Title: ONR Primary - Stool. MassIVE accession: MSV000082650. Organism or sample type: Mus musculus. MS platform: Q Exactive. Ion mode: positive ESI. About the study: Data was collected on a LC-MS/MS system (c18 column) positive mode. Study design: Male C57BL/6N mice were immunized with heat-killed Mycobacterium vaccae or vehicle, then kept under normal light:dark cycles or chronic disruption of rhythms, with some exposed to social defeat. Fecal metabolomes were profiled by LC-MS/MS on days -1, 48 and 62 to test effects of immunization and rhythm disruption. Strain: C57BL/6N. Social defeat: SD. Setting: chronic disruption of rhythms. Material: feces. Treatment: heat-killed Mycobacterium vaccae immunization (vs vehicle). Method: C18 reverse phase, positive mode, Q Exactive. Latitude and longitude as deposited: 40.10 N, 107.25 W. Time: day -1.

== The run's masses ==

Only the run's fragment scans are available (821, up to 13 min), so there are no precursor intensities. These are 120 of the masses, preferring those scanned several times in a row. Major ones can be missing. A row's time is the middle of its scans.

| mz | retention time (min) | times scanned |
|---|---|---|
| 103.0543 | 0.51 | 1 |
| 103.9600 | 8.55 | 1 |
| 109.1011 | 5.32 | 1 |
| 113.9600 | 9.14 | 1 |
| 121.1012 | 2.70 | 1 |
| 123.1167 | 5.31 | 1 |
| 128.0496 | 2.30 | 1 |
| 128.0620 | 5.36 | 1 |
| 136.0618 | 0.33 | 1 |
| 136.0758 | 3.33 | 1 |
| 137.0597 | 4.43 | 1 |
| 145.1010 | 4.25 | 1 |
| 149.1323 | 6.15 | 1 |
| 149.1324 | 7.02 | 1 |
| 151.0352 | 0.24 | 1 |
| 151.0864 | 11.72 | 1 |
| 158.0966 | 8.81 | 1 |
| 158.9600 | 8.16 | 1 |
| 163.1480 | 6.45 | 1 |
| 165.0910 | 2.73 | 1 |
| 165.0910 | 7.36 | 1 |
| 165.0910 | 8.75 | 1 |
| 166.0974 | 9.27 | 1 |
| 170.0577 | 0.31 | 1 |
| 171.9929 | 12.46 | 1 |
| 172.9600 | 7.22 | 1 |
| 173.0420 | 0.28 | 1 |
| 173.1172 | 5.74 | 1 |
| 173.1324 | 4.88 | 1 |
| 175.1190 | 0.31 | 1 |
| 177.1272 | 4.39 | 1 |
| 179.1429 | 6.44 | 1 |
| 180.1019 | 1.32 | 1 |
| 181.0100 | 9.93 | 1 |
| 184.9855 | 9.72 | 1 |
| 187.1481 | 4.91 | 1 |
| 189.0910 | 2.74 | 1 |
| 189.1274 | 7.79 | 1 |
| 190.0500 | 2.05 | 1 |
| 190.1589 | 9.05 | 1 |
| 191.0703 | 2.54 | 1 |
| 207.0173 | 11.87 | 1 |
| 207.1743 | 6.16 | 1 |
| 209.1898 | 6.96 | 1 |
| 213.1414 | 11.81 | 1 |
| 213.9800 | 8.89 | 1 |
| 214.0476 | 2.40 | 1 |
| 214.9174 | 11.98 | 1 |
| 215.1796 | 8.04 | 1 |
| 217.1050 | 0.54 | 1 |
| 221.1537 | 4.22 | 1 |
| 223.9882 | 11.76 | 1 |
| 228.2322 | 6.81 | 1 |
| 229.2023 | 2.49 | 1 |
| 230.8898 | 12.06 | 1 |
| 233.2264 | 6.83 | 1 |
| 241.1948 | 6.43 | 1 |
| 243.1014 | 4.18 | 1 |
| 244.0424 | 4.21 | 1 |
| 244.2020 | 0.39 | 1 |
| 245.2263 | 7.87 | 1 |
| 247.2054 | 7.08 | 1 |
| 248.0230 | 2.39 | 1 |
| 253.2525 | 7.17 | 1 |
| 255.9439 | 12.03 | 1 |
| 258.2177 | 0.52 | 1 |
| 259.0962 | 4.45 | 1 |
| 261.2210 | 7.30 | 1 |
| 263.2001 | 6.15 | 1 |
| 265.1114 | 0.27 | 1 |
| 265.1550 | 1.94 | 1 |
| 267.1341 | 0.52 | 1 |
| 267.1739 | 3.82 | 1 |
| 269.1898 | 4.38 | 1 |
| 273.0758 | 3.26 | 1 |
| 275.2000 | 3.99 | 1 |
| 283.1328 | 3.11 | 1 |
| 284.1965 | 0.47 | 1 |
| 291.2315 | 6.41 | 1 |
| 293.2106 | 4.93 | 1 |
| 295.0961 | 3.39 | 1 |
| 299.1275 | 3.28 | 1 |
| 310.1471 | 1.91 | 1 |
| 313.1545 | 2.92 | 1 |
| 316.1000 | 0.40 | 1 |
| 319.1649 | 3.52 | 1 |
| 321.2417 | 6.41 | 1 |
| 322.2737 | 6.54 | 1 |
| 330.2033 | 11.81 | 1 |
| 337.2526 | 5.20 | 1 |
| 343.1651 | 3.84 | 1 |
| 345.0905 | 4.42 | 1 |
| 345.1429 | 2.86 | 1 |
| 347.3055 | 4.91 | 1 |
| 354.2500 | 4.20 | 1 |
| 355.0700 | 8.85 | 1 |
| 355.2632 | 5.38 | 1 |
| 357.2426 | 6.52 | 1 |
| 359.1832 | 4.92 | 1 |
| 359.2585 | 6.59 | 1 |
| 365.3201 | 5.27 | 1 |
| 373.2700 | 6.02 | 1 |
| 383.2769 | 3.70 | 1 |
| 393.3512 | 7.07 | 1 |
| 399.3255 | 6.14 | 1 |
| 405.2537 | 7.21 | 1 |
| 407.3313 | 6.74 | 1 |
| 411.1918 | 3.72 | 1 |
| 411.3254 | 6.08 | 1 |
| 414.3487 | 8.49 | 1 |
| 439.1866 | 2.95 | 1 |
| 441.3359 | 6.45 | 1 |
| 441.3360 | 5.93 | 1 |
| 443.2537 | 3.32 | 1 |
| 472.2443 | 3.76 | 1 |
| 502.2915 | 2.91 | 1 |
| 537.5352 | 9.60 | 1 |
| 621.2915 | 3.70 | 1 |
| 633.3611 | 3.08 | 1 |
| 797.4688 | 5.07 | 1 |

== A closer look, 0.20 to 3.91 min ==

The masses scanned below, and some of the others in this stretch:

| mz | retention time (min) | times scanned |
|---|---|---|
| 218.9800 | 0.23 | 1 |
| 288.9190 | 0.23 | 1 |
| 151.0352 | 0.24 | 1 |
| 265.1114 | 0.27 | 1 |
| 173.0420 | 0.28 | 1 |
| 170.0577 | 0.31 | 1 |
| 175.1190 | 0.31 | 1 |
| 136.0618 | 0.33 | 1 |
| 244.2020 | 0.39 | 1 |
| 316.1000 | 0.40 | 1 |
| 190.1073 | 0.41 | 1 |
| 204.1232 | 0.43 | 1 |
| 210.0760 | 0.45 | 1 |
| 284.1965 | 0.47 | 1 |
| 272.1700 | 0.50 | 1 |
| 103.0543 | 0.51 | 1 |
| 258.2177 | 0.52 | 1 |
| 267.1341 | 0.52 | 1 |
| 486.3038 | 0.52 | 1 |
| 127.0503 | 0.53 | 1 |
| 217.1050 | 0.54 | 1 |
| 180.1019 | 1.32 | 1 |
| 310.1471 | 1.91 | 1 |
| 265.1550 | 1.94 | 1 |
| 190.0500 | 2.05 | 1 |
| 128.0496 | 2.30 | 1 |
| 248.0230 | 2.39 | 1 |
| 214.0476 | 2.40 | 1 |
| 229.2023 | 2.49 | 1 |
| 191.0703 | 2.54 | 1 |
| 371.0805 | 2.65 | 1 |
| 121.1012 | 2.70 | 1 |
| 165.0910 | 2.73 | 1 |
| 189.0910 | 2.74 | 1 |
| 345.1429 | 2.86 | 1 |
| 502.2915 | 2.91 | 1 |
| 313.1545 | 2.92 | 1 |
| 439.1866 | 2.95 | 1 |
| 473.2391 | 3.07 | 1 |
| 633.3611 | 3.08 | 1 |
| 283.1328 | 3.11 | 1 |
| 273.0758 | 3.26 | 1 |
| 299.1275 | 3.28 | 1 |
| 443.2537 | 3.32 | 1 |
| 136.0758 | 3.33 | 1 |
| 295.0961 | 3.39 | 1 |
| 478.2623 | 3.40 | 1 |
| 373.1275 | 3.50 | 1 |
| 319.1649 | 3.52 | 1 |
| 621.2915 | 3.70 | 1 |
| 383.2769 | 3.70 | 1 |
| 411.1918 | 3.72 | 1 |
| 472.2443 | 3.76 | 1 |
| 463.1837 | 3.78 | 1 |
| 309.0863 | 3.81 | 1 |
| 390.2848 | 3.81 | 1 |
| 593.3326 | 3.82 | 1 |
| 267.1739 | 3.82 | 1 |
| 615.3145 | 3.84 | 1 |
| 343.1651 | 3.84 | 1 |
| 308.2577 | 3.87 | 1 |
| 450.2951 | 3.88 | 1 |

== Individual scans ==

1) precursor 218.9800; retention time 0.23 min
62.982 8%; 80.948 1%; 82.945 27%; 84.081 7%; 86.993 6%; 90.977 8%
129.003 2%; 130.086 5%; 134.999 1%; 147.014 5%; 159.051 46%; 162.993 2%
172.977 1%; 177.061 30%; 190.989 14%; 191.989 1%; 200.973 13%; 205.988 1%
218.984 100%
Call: Reads as inorganic or metal-containing ion. A better scan would help confirm this.

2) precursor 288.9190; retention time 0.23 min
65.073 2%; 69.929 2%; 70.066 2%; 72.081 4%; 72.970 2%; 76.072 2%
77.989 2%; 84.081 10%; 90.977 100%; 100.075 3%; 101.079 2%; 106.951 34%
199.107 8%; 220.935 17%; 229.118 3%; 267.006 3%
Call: Reads as inorganic or metal-containing ion.

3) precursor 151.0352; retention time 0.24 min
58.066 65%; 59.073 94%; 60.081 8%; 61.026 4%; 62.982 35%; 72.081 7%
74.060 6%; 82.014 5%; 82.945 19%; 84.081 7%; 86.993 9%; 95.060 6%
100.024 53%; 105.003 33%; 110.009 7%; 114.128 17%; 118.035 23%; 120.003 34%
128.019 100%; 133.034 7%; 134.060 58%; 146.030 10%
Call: Probably not a sample metabolite as such: magnesium adduct ion, MgC5H7N2O2+. A better scan would help confirm this.

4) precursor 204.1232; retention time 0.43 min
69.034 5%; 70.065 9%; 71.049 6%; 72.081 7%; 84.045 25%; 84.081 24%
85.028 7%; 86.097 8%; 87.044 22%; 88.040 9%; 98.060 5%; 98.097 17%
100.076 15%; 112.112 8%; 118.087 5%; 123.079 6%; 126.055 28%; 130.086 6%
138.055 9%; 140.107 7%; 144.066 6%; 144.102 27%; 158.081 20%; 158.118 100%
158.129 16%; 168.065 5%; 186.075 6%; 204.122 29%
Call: Ion formula C9H18NO4+; adduct and structure open. Class: Carboxylic acids and derivatives.
Annotated peaks: 69.034 = C4H5O+; 70.065 = C4H8N+; 71.049 = C4H7O+; 72.081 = C4H10N+; 84.045 = C4H6NO+; 84.081 = C5H10N+; 85.028 = C4H5O2+; 86.097 = C5H12N+; 87.044 = C4H7O2+; 88.040 = C3H6NO2+; 98.060 = C5H8NO+; 98.097 = C6H12N+; 100.076 = C5H10NO+; 112.112 = C7H14N+ (C2H4O4 lost); 118.087 = C5H12NO2+ (C4H6O2 lost); 126.055 = C6H8NO2+; 130.086 = C6H12NO2+ (C3H6O2 lost); 138.055 = C7H8NO2+; 140.107 = C8H14NO+ (CH2O2 + H2O lost); 144.066 = C6H10NO3+ (C3H8O lost); 144.102 = C7H14NO2+ (C2H4O2 lost); 158.081 = C7H12NO3+ (C2H6O lost); 158.118 = C8H16NO2+ (CH2O2 lost); 204.122 = C9H18NO4+ (precursor)

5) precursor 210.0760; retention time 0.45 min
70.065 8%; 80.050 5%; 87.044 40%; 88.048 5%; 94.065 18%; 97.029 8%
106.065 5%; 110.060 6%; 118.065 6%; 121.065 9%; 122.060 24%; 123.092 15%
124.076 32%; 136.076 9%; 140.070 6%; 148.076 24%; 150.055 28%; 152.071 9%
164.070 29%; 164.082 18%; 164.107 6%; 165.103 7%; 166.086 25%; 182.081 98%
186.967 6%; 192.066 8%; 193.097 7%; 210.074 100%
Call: Tentative: N-Benzyloxycarbonylglycine (C10H11NO4, [M+H]+), O=C(O)CNC(=O)OCc1ccccc1, or a close isomer. Class: Benzenoids / Benzene and substituted derivatives.
Annotated peaks: 94.065 = C6H8N+; 106.065 = C7H8N+; 118.065 = C8H8N+ (C2H4O4 lost); 122.060 = C7H8NO+ (C3H4O3 lost); 136.076 = C8H10NO+ (C2H2O3 lost); 140.070 = C7H10NO2+ (C3H2O2 lost); 148.076 = C9H10NO+ (CH2O3 lost); 150.055 = C8H8NO2+ (C2H4O2 lost); 152.071 = C8H10NO2+ (C2H2O2 lost); 164.070 = C9H10NO2+ (CH2O2 lost); 166.086 = C9H12NO2+ (CO2 lost); 182.081 = C9H12NO3+ (CO lost); 192.066 = C10H10NO3+ (H2O lost); 210.074 = C10H12NO4+ (precursor)

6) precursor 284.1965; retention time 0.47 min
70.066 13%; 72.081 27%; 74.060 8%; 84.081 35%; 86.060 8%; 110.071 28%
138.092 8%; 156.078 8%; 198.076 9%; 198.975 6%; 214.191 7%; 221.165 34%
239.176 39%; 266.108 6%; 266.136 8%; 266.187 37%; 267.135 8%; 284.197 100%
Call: Tentative composition C14H26N3O3+.
Annotated peaks: 70.066 = C4H8N+; 72.081 = C4H10N+; 74.060 = C3H8NO+; 84.081 = C5H10N+; 86.060 = C4H8NO+; 110.071 = C5H8N3+; 138.092 = C8H12NO+; 156.078 = C6H10N3O2+; 214.191 = C11H24N3O+ (C3H2O2 lost); 221.165 = C13H21N2O+ (CH5NO2 lost); 239.176 = C13H23N2O2+ (CH3NO lost); 266.187 = C14H24N3O2+ (H2O lost); 284.197 = C14H26N3O3+ (precursor)

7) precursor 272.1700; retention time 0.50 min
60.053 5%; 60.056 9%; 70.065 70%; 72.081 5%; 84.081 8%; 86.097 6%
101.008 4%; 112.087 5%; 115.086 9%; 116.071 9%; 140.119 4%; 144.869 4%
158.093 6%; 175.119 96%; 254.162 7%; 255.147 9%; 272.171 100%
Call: Likely formula C11H21N5O3 ([M+H]+, ion C11H22N5O3+). Class: Carboxylic acids and derivatives.
Chance of each structure for C11H21N5O3 [M+H]+: 0.17 NC(N)=NCCCC(N)C(=O)OC(=O)C1CCCN1; 0.08 NC(N)=NCCCC(N)C(=O)N1CCCC1C(=O)O; 0.03 Prolylarginine, N=C(N)NCCCC(NC(=O)C1CCCN1)C(=O)O; 0.72 not listed
Annotated peaks: 70.065 = C4H8N+; 72.081 = C4H10N+; 84.081 = C5H10N+; 86.097 = C5H12N+; 112.087 = C5H10N3+; 115.086 = C5H11N2O+; 116.071 = C5H10NO2+; 140.119 = C7H14N3+; 158.093 = C6H12N3O2+; 175.119 = C6H15N4O2+ (C5H7NO lost); 254.162 = C11H20N5O2+ (H2O lost); 272.171 = C11H22N5O3+ (precursor)

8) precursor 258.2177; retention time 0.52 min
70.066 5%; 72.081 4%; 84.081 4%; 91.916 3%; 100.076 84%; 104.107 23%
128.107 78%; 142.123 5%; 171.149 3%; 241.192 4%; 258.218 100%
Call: Likely formula C13H27N3O2 ([M+H]+, ion C13H28N3O2+).
Chance of each structure for C13H27N3O2 [M+H]+: 0.12 CCCC(=O)NCCCCNCCCNC(C)=O (in silico); 0.07 CCCC(=O)NCCCNCCCCNC(C)=O (in silico); 0.81 not listed
Annotated peaks: 70.066 = C4H8N+; 72.081 = C4H10N+; 84.081 = C5H10N+; 100.076 = C5H10NO+; 104.107 = C5H14NO+; 128.107 = C7H14NO+; 142.123 = C8H16NO+; 241.192 = C13H25N2O2+ (NH3 lost); 258.218 = C13H28N3O2+ (precursor)

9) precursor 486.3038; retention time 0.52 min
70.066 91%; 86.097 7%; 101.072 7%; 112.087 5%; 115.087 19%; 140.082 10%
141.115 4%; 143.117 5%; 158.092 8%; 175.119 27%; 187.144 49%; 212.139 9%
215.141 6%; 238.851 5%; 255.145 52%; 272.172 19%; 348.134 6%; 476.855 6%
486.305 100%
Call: Likely formula C21H39N7O6 ([M+H]+, ion C21H40N7O6+). Class: Polypeptides.
Annotated peaks: 70.066 = C4H8N+; 86.097 = C5H12N+; 101.072 = C4H9N2O+; 112.087 = C5H10N3+; 115.087 = C5H11N2O+; 140.082 = C6H10N3O+; 143.117 = C7H15N2O+; 158.092 = C6H12N3O2+; 175.119 = C6H15N4O2+; 187.144 = C9H19N2O2+; 212.139 = C10H18N3O2+; 255.145 = C11H19N4O3+; 272.172 = C11H22N5O3+; 486.305 = C21H40N7O6+ (precursor)

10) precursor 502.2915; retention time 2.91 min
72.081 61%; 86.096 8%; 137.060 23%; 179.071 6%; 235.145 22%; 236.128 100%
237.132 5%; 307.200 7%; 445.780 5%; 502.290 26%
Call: Likely formula C27H39N3O6 ([M+H]+, ion C27H40N3O6+). Class: Phenols.
Chance of each structure for C27H39N3O6 [M+H]+: 0.16 COc1cc(CCC(=O)NCCCCNCCCNC(=O)CCc2ccc(O)c(OC)c2)ccc1O (in silico); 0.03 COc1ccc(CCC(=O)NCCCCNCCCNC(=O)CCc2ccc(OC)c(O)c2)cc1O (in silico); 0.81 not listed
Annotated peaks: 72.081 = C4H10N+; 86.096 = C5H12N+; 137.060 = C8H9O2+; 179.071 = C10H11O3+; 235.145 = C13H19N2O2+; 236.128 = C13H18NO3+; 502.290 = C27H40N3O6+ (precursor)

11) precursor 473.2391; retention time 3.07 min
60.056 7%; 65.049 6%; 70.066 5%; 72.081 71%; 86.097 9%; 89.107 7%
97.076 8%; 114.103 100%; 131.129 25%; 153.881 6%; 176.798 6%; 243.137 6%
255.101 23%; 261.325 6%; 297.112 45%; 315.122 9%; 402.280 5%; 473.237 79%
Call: Likely formula C24H32N4O6 ([M+H]+, ion C24H33N4O6+).
Annotated peaks: 70.066 = C4H8N+; 72.081 = C4H10N+; 86.097 = C5H12N+; 89.107 = C4H13N2+; 97.076 = C5H9N2+; 114.103 = C5H12N3+; 131.129 = C5H15N4+; 255.101 = C16H15O3+; 297.112 = C18H17O4+; 315.122 = C18H19O5+; 473.237 = C24H33N4O6+ (precursor)

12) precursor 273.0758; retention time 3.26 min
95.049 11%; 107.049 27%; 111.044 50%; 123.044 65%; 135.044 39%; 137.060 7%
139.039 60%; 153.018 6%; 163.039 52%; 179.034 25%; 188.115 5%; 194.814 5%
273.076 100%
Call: Likely formula C15H12O5 ([M+H]+, ion C15H13O5+).
Chance of each structure for C15H12O5 [M+H]+: 0.09 BIDD:ER0071, O=C1c2c(O)cc(O)cc2OCC1c1ccc(O)cc1; 0.06 6-Hydroxydihydrodaidzein, O=C1c2cc(O)c(O)cc2OCC1c1ccc(O)cc1; 0.06 3',4',7-trihydroxyisoflavanone, O=C1c2ccc(O)cc2OCC1c1ccc(O)c(O)c1; 0.05 5,7-dihydroxy-3-(4-hydroxyphenyl)-3,4-dihydrochromen-2-one, O=C1Oc2cc(O)cc(O)c2CC1c1ccc(O)cc1; 0.03 6,7-dihydroxy-3-(4-hydroxyphenyl)-3,4-dihydrochromen-2-one, O=C1Oc2cc(O)c(O)cc2CC1c1ccc(O)cc1; 0.71 not listed
Annotated peaks: 95.049 = C6H7O+; 107.049 = C7H7O+; 111.044 = C6H7O2+; 123.044 = C7H7O2+; 135.044 = C8H7O2+; 137.060 = C8H9O2+; 139.039 = C7H7O3+; 153.018 = C7H5O4+; 163.039 = C9H7O3+; 179.034 = C9H7O4+ (C6H6O lost); 273.076 = C15H13O5+ (precursor)

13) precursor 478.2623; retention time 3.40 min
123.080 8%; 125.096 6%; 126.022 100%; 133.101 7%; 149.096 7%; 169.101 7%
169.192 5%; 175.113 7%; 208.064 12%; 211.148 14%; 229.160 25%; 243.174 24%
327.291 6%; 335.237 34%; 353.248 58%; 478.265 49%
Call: Ion formula C26H40NO5S+; adduct and structure open. Class: Steroids and steroid derivatives.
Annotated peaks: 123.080 = C8H11O+; 125.096 = C8H13O+; 126.022 = C2H8NO3S+; 133.101 = C10H13+; 149.096 = C10H13O+; 169.101 = C13H13+; 175.113 = C12H15O+; 208.064 = C7H14NO4S+; 211.148 = C16H19+; 229.160 = C16H21O+; 243.174 = C17H23O+; 335.237 = C24H31O+; 353.248 = C24H33O2+; 478.265 = C26H40NO5S+ (precursor)

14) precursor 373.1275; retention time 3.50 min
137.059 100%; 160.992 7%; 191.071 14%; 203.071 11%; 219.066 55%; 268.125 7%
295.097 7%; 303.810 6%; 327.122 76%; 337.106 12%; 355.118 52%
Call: Ion formula C20H21O7+; adduct and structure open.
Annotated peaks: 137.059 = C8H9O2+; 191.071 = C11H11O3+; 203.071 = C12H11O3+; 219.066 = C12H11O4+; 295.097 = C18H15O4+ (C2H6O3 lost); 327.122 = C19H19O5+ (CH2O2 lost); 337.106 = C20H17O5+ (2 H2O lost); 355.118 = C20H19O6+ (H2O lost)

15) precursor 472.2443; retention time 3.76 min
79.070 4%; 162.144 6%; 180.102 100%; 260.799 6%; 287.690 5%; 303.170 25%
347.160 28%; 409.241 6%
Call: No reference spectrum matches. Ranked ion formulas (unconfirmed): C25H34N3O6+, score 0.30.

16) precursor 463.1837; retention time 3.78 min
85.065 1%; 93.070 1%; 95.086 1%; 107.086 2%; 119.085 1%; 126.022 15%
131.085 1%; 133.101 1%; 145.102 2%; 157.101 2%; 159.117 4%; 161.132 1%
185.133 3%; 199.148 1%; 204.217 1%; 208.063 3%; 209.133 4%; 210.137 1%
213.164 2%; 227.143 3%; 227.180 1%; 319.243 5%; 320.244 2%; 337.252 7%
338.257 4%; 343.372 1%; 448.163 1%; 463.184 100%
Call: Tentatively Diferuloyl putrescine, COc1cc(C=CC(=O)NCCCCNC(=O)C=Cc2ccc(O)c(OC)c2)ccc1O or a related isomer (C24H28N2O6, [M+Na]+). This ion alone may not settle the call.
Annotated peaks: 85.065 = C5H9O+; 93.070 = C7H9+; 95.086 = C7H11+; 107.086 = C8H11+; 119.085 = C9H11+; 131.085 = C10H11+; 133.101 = C10H13+; 145.102 = C11H13+; 157.101 = C12H13+; 159.117 = C12H15+; 161.132 = C12H17+; 185.133 = C14H17+; 199.148 = C15H19+; 208.063 = C13H8N2O+•; 209.133 = C16H17+; 213.164 = C16H21+; 227.143 = C16H19O+; 227.180 = C17H23+; 463.184 = C24H28N2NaO6+ (precursor)

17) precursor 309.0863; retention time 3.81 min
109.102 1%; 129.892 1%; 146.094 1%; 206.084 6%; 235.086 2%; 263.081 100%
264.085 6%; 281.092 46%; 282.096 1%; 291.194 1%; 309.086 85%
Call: Likely Flazin, O=C(O)c1cc2c([nH]c3ccccc32)c(-c2ccc(CO)o2)n1 (C17H12N2O4, [M+H]+).
Chance of each structure for C17H12N2O4 [M+H]+: 0.75 Flazin, O=C(O)c1cc2c([nH]c3ccccc32)c(-c2ccc(CO)o2)n1; 0.25 not listed
Annotated peaks: 263.081 = C16H11N2O2+ (CH2O2 lost); 281.092 = C16H13N2O3+ (CO lost); 309.086 = C17H13N2O4+ (precursor)

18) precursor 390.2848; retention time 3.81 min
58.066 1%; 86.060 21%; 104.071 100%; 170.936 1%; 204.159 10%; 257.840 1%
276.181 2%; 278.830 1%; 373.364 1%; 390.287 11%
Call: Tentative composition C20H40NO6+. This ion alone may not settle the call.
Annotated peaks: 204.159 = C10H22NO3+; 390.287 = C20H40NO6+ (precursor)

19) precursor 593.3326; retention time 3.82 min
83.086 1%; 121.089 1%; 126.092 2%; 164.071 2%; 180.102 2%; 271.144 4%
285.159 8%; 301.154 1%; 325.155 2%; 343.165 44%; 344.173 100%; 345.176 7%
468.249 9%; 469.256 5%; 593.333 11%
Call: Likely formula C33H44N4O6 ([M+H]+, ion C33H45N4O6+). Class: Tetrapyrroles and derivatives.
Chance of each structure for C33H44N4O6 [M+H]+: 0.16 CCC1=C(C)C(Cc2[nH]c(C=C3N=C(CC4NC(=O)C(C)C4CC)C(C)=C3CCC(=O)O)c(CCC(=O)O)c2C)NC1=O (in silico); 0.84 not listed
Annotated peaks: 285.159 = C17H21N2O2+; 343.165 = C19H23N2O4+; 344.173 = C19H24N2O4+•; 468.249 = C26H34N3O5+; 593.333 = C33H45N4O6+ (precursor)

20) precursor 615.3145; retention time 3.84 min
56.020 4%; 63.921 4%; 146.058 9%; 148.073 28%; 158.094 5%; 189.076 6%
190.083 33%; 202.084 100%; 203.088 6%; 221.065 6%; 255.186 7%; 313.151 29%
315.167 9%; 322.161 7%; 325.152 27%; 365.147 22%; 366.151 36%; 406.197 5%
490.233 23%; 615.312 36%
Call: Elutes with scan 19, and together they fit one molecule, C33H44N4O6, as [M+H]+ there and [M+Na]+ here. [M+Na]+ of C33H44N4O6; best candidate, uncertain: Urobilinogen, CCC1=C(C)C(Cc2[nH]c(Cc3[nH]c(CC4NC(=O)C(C)=C4CC)c(C)c3CCC(=O)O)c(CCC(=O)O)c2C)NC1=O. Class: Tetrapyrroles and derivatives.
Chance of each structure for C33H44N4O6 [M+Na]+: 0.69 Urobilinogen, CCC1=C(C)C(Cc2[nH]c(Cc3[nH]c(CC4NC(=O)C(C)=C4CC)c(C)c3CCC(=O)O)c(CCC(=O)O)c2C)NC1=O; 0.08 CCC1=C(C)C(Cc2[nH]c(Cc3[nH]c(CC4NC(=O)C(CC)=C4C)c(C)c3CCC(=O)O)c(CCC(=O)O)c2C)NC1=O; 0.23 not listed
Annotated peaks: 146.058 = C7H9NNaO+; 148.073 = C7H11NNaO+; 158.094 = C9H13NNa+; 189.076 = C8H13O5+; 202.084 = C10H13NNaO2+; 221.065 = C7H10N4NaO3+; 255.186 = C17H23N2+; 313.151 = C13H21N4O5+; 315.167 = C13H23N4O5+; 325.152 = C17H22N2NaO3+; 366.151 = C14H23N4NaO6+•; 615.312 = C33H44N4NaO6+ (precursor)

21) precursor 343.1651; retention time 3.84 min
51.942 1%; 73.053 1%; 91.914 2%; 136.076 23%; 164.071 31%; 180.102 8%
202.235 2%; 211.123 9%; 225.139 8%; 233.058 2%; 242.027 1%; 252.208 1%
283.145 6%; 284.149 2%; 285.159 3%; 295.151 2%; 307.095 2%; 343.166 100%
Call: Tentative composition C19H23N2O4+. A better scan would help confirm this.
Annotated peaks: 136.076 = C8H10NO+; 164.071 = C9H10NO2+; 180.102 = C10H14NO2+; 211.123 = C14H15N2+; 225.139 = C15H17N2+; 283.145 = C17H19N2O2+ (C2H4O2 lost); 285.159 = C17H21N2O2+ (C2H2O2 lost); 343.166 = C19H23N2O4+ (precursor)

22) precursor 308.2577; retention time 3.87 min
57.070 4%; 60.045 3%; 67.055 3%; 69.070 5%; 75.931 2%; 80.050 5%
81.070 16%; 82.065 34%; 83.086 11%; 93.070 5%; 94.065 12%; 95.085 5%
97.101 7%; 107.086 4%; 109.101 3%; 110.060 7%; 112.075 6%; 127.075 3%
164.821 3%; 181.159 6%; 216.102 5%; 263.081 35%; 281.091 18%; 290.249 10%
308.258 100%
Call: Ion formula C19H34NO2+; adduct and structure open. A better scan would help confirm this.
Chance of each structure for C19H33NO2 [M+H]+: 0.13 CCC=C(C)C(O)CC(C)C=C1CN2CCCC2C(C)(O)C1; 0.07 3-methyl-4-tridecyl-1H-pyrrole-2-carboxylic acid, CCCCCCCCCCCCCc1c[nH]c(C(=O)O)c1C; 0.06 COC(C(C)C(C)C(O)C1=CCC(C)C=C1)C1CCCN1C; 0.74 not listed
Annotated peaks: 57.070 = C4H9+; 60.045 = C2H6NO+; 67.055 = C5H7+; 69.070 = C5H9+; 80.050 = C5H6N+; 81.070 = C6H9+; 82.065 = C5H8N+; 83.086 = C6H11+; 93.070 = C7H9+; 94.065 = C6H8N+; 95.085 = C7H11+; 97.101 = C7H13+; 107.086 = C8H11+; 109.101 = C8H13+; 110.060 = C6H8NO+; 112.075 = C6H10NO+; 127.075 = C7H11O2+; 181.159 = C12H21O+; 290.249 = C19H32NO+ (H2O lost); 308.258 = C19H34NO2+ (precursor)

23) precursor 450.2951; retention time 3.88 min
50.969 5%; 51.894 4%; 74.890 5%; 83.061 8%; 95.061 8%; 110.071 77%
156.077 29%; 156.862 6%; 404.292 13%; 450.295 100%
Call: Likely formula C24H39N3O5 ([M+H]+, ion C24H40N3O5+). Class: Carboxylic acids and derivatives.
Annotated peaks: 83.061 = C4H7N2+; 95.061 = C5H7N2+; 110.071 = C5H8N3+; 156.077 = C6H10N3O2+; 404.292 = C23H38N3O3+ (CH2O2 lost); 450.295 = C24H40N3O5+ (precursor)

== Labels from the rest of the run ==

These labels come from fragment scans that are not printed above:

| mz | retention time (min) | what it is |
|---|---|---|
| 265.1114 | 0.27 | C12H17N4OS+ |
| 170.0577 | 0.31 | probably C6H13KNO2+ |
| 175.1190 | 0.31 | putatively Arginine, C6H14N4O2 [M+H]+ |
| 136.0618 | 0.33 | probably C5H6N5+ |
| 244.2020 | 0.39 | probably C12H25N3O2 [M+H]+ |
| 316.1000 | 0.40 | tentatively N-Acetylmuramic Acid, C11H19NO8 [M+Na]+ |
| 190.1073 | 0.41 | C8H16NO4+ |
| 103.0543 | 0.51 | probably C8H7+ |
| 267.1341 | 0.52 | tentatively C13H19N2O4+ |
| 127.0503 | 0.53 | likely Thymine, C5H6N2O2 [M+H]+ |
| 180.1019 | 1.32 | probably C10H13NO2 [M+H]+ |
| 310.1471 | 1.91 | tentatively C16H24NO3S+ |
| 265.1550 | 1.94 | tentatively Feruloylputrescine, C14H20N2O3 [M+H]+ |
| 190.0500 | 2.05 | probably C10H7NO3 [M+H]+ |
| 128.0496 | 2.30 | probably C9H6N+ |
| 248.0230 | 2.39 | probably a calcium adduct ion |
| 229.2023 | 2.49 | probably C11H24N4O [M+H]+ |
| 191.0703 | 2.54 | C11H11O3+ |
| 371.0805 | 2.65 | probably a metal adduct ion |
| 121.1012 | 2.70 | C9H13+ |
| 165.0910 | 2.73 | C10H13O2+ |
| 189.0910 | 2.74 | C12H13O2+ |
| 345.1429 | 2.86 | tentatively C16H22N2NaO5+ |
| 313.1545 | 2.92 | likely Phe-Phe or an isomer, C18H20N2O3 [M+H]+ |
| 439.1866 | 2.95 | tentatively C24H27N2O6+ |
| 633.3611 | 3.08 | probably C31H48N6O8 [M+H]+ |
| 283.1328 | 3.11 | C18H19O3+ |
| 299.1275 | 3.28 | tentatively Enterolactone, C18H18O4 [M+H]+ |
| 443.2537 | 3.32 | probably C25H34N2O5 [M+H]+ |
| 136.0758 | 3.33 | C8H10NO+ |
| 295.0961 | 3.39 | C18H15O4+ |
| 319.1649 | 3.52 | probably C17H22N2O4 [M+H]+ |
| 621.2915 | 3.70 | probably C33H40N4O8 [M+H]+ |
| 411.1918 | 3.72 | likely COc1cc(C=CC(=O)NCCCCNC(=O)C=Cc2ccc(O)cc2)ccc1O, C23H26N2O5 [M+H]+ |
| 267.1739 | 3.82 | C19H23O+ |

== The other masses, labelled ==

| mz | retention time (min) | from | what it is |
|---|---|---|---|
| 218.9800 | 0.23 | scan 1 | probably an inorganic or metal-containing ion |
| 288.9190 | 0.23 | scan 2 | probably an inorganic or metal-containing ion |
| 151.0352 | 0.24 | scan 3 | probably a magnesium adduct ion |
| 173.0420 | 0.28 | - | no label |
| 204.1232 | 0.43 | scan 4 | C9H18NO4+ |
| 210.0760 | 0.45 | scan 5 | tentatively N-Benzyloxycarbonylglycine or an isomer, C10H11NO4 [M+H]+ |
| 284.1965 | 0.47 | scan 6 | tentatively C14H26N3O3+ |
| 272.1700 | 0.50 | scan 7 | probably C11H21N5O3 [M+H]+ |
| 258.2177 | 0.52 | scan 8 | probably C13H27N3O2 [M+H]+ |
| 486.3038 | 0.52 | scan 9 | probably C21H39N7O6 [M+H]+ |
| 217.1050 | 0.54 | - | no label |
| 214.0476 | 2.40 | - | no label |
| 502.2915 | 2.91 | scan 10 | probably C27H39N3O6 [M+H]+ |
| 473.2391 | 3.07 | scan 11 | probably C24H32N4O6 [M+H]+ |
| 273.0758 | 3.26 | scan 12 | probably C15H12O5 [M+H]+ |
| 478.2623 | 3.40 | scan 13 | C26H40NO5S+ |
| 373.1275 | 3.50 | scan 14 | C20H21O7+ |
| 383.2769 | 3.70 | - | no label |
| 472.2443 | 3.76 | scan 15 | no label |
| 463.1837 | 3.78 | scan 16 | tentatively Diferuloyl putrescine or an isomer, C24H28N2O6 [M+Na]+ |
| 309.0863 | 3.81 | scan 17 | likely Flazin, C17H12N2O4 [M+H]+ |
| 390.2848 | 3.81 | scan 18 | tentatively C20H40NO6+ |
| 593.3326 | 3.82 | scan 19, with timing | probably [M+H]+ of the molecule that gives 615.3145 (tentatively Urobilinogen) |
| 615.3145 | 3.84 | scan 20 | tentatively Urobilinogen, C33H44N4O6 [M+Na]+ |
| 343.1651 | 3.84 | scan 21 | tentatively C19H23N2O4+ |
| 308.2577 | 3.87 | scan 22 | probably C19H34NO2+ |
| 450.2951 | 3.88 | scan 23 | probably C24H39N3O5 [M+H]+ |

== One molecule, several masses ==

- At 3.84 min, 2 masses probably come from one molecule, tentatively Urobilinogen (C33H44N4O6): 615.3145 [M+Na]+ and 593.3326 [M+H]+.